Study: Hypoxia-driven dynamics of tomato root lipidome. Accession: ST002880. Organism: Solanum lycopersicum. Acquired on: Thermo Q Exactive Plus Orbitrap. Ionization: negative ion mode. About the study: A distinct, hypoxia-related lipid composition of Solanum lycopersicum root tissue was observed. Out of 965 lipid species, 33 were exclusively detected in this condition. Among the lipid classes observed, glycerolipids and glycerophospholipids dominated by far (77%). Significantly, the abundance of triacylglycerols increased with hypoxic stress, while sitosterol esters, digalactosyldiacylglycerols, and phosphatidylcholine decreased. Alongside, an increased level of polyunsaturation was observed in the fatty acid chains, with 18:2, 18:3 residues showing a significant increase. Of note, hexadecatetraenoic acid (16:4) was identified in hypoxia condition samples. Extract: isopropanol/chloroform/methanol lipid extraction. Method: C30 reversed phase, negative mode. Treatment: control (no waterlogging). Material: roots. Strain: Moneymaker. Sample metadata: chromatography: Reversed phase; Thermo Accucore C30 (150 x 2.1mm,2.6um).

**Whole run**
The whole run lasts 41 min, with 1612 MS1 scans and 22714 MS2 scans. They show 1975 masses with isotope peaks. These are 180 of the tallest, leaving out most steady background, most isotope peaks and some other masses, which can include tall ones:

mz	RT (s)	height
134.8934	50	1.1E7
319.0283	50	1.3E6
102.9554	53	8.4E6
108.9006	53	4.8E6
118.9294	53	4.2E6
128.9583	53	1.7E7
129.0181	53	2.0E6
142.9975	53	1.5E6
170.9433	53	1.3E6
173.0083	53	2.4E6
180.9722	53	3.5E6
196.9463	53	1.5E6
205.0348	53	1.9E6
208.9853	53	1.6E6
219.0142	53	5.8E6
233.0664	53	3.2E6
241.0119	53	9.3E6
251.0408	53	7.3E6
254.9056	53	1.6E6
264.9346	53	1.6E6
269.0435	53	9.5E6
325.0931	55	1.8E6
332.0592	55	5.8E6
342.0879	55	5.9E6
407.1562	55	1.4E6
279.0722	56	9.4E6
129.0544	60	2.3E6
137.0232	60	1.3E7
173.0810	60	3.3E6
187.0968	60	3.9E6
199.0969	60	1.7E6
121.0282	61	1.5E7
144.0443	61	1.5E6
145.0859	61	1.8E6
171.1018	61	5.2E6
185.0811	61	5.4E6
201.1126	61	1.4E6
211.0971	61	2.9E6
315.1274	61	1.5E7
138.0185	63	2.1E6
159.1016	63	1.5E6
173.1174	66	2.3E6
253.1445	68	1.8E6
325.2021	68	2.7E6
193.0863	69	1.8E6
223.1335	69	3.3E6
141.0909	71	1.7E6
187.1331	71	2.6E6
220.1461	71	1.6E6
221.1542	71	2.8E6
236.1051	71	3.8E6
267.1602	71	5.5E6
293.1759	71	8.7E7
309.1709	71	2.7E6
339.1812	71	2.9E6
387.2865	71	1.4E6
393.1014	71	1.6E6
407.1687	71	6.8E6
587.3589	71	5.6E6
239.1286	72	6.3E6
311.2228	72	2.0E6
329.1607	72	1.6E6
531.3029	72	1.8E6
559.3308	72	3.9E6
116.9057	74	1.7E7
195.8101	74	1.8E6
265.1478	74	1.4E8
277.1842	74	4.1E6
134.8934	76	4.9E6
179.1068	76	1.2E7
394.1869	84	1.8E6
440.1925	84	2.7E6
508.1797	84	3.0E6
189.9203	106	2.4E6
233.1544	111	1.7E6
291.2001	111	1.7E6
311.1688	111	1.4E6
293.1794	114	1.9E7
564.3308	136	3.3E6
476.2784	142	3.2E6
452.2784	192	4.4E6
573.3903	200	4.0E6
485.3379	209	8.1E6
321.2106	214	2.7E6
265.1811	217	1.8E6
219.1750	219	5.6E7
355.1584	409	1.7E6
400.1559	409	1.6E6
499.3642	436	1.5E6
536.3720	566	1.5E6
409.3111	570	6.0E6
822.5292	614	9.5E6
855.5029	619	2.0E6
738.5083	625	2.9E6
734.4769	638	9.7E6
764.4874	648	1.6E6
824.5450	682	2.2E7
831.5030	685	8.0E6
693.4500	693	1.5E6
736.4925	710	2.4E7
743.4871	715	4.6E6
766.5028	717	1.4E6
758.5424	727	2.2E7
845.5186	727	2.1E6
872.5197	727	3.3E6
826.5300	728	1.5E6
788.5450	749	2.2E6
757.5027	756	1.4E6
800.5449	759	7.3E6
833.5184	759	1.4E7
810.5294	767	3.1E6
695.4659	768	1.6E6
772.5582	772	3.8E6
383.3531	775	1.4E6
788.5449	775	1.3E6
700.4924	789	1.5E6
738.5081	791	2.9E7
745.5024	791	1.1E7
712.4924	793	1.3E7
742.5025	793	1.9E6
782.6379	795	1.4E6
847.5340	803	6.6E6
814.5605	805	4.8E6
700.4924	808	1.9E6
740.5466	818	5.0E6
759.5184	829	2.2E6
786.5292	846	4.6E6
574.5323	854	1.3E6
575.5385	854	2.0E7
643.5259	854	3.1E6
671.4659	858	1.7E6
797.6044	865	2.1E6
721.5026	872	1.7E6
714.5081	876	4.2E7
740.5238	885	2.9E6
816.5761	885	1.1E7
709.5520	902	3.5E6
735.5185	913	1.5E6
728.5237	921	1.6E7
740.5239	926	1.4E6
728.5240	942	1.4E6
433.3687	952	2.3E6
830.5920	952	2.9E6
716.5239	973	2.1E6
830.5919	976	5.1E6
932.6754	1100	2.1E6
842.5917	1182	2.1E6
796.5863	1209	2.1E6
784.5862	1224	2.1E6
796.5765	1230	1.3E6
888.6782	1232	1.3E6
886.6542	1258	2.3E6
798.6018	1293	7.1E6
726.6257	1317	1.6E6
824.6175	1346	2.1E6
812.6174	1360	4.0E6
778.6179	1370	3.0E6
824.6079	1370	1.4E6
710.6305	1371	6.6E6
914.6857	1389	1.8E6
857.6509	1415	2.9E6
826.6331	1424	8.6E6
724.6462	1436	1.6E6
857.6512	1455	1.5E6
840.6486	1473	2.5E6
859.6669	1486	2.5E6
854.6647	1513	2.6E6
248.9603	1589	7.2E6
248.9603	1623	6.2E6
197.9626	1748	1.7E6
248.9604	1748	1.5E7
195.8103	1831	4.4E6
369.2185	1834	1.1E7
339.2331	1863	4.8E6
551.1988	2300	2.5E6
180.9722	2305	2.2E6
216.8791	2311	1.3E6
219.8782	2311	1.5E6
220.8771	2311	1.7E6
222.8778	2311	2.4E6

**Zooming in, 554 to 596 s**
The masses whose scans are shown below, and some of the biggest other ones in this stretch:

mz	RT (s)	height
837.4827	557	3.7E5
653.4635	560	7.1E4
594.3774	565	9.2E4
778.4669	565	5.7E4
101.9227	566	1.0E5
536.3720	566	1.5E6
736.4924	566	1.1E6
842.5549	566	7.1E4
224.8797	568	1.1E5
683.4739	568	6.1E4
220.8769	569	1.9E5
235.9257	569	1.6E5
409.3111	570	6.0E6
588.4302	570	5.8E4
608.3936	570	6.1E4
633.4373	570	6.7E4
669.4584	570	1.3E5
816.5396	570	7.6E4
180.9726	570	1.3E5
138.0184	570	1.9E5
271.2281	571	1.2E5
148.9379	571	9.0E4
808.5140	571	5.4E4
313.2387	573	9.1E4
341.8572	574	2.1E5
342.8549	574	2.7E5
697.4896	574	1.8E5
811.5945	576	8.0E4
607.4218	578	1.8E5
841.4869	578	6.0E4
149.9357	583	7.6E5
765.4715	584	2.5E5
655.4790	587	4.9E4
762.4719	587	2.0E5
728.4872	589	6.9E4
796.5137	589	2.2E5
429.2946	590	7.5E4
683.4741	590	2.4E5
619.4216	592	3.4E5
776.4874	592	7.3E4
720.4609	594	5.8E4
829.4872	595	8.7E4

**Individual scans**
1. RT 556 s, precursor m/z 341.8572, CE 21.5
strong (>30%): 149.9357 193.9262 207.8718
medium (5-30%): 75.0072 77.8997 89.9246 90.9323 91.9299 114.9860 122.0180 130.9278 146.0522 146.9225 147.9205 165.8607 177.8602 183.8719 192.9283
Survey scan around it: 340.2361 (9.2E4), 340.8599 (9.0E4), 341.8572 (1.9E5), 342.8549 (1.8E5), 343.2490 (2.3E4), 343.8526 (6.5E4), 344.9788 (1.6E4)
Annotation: Reads as inorganic or metal-containing ion. (p = 0.80)

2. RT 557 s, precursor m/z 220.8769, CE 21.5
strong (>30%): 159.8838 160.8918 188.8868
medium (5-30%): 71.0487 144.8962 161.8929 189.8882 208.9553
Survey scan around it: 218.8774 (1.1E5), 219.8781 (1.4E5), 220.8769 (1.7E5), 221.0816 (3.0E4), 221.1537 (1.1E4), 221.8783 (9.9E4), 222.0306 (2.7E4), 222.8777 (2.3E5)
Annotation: Reads as inorganic or metal-containing ion. (p = 0.80)

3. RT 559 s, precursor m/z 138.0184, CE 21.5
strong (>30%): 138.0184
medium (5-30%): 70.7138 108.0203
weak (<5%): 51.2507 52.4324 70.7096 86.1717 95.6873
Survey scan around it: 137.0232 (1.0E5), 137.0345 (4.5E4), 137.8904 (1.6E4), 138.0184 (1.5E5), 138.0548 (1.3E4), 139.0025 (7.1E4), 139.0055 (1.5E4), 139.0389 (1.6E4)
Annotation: Reads as inorganic or metal-containing ion. A better scan would help confirm this. (p = 0.78)

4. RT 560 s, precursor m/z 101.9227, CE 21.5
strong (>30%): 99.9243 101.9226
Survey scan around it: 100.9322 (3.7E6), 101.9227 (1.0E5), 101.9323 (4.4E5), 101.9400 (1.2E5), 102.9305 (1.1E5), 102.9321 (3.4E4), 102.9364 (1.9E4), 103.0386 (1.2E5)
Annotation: Reads as inorganic or metal-containing ion. A better scan would help confirm this. (p = 0.78) The spectrum may be mixed.

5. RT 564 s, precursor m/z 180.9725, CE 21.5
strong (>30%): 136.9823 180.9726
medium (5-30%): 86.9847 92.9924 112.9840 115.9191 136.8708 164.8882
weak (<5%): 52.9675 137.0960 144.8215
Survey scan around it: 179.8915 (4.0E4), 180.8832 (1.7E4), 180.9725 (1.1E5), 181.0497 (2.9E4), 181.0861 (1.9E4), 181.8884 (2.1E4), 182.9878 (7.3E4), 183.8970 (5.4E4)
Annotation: Reads as inorganic or metal-containing ion. (p = 0.80)

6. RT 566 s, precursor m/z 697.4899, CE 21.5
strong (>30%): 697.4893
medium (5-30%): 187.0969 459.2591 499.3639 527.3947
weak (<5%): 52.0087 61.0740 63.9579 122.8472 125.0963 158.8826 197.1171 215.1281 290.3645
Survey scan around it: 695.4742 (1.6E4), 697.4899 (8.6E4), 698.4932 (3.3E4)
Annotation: Best ion formula, uncertain: C39H69O10-.
Peak formulas, by exact mass: m/z 125.0963 C8H13O-; m/z 187.0969 C9H15O4-; m/z 215.1281 C11H19O4-; m/z 459.2591 C23H39O9-; m/z 499.3639 C28H51O7-; m/z 527.3947 C30H55O7-; m/z 697.4893 precursor

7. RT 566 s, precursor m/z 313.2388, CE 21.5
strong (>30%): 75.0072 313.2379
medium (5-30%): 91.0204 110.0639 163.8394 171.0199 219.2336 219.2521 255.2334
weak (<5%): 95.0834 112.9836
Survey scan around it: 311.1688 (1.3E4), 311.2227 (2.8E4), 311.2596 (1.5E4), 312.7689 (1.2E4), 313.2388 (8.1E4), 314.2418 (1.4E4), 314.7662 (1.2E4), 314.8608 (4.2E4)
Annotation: Likely formula C18H34O4 ([M-H]-, ion C18H33O4-). Some main peaks are unassigned, so the spectrum may be mixed.

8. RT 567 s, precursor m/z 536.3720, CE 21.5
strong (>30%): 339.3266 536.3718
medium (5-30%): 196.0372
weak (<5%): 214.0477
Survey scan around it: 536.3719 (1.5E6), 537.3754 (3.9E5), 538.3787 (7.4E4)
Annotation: Tentatively the lipid LPE 22:0 (C27H56NO7P, [M-H]-). (p = 0.67).
Peak formulas, by exact mass: m/z 196.0372 C5H11NO5P-; m/z 339.3266 C22H43O2-; m/z 536.3718 precursor

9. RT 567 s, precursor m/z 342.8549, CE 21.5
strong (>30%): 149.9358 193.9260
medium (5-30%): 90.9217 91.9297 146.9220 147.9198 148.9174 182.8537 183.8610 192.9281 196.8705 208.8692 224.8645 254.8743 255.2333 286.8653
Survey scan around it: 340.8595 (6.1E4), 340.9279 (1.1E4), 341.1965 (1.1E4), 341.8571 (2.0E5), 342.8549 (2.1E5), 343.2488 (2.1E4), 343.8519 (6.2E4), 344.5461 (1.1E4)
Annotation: Reads as inorganic or metal-containing ion. (p = 0.80)

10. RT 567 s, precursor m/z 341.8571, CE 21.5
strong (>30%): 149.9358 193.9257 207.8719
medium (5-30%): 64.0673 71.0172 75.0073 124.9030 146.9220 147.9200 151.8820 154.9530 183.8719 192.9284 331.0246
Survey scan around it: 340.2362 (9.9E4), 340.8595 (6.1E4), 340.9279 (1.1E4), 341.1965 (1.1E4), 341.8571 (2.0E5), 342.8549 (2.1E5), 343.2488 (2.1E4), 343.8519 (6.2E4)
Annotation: Reads as inorganic or metal-containing ion. (p = 0.80)

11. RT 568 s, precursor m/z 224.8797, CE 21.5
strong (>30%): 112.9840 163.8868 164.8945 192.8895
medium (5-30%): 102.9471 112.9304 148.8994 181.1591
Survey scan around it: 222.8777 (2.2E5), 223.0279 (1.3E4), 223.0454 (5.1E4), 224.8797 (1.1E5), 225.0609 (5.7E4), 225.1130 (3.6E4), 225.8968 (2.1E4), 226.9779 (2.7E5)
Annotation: Reads as inorganic or metal-containing ion. (p = 0.80)

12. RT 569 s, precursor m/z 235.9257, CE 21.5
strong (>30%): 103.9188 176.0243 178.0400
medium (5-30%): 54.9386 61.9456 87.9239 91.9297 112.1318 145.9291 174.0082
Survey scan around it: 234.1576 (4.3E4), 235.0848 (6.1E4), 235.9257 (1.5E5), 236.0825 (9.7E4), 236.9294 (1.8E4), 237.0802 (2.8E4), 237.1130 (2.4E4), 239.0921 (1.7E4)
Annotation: Reads as inorganic or metal-containing ion. A better scan would help confirm this. (p = 0.78)

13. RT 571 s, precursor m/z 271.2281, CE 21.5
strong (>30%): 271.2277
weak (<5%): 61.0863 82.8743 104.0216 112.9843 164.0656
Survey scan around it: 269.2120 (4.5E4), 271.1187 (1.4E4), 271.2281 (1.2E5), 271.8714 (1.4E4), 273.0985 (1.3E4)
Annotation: Ion formula C16H31O3-; adduct and structure open. A better scan would help confirm this.

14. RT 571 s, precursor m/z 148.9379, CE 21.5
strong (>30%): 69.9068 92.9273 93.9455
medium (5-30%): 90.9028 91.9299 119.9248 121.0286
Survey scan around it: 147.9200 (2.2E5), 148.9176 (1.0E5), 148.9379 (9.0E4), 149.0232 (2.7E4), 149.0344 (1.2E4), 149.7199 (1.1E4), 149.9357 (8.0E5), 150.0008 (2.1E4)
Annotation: Reads as inorganic or metal-containing ion. (p = 0.80) The spectrum may be mixed.

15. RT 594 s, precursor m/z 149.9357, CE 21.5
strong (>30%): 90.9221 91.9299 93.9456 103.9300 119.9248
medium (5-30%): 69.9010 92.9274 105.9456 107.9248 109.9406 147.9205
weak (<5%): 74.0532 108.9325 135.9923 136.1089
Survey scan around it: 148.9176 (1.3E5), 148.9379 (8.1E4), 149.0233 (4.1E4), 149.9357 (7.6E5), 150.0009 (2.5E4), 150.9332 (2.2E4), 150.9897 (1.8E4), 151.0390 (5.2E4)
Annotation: Reads as inorganic or metal-containing ion. (p = 0.80)

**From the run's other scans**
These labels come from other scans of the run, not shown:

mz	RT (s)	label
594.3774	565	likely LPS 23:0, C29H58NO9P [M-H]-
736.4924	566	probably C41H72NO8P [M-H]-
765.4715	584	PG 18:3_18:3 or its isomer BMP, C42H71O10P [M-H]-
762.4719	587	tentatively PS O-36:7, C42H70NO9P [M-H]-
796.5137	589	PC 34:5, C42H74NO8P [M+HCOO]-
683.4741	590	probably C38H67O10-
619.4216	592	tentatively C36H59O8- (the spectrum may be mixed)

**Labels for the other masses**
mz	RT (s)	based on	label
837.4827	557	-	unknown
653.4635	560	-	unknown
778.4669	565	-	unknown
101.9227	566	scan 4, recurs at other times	probably an inorganic or metal-containing ion (perhaps background, or a peak's tail)
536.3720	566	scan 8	tentatively LPE 22:0, C27H56NO7P [M-H]-
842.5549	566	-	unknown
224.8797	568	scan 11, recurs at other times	probably an inorganic or metal-containing ion (perhaps background, or a peak's tail)
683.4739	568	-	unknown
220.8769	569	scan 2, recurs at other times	probably an inorganic or metal-containing ion (perhaps background, or a peak's tail)
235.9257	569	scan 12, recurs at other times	probably an inorganic or metal-containing ion (perhaps background, or a peak's tail)
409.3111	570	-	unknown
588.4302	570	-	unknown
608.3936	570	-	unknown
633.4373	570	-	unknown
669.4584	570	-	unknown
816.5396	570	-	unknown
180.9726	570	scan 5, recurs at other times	probably an inorganic or metal-containing ion (perhaps background, or a peak's tail)
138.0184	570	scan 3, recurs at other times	probably an inorganic or metal-containing ion (perhaps background, or a peak's tail)
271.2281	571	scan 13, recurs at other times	probably C16H31O3- (perhaps background, or a peak's tail)
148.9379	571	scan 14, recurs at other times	probably an inorganic or metal-containing ion (perhaps background, or a peak's tail)
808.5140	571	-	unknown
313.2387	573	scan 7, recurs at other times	probably C18H34O4 [M-H]- (the spectrum may be mixed) (perhaps background, or a peak's tail)
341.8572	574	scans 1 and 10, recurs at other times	probably an inorganic or metal-containing ion (perhaps background, or a peak's tail)
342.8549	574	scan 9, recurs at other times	probably an inorganic or metal-containing ion (perhaps background, or a peak's tail)
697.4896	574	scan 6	tentatively C39H69O10-
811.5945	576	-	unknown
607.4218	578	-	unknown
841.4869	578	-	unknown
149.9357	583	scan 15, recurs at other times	probably an inorganic or metal-containing ion (perhaps background, or a peak's tail)
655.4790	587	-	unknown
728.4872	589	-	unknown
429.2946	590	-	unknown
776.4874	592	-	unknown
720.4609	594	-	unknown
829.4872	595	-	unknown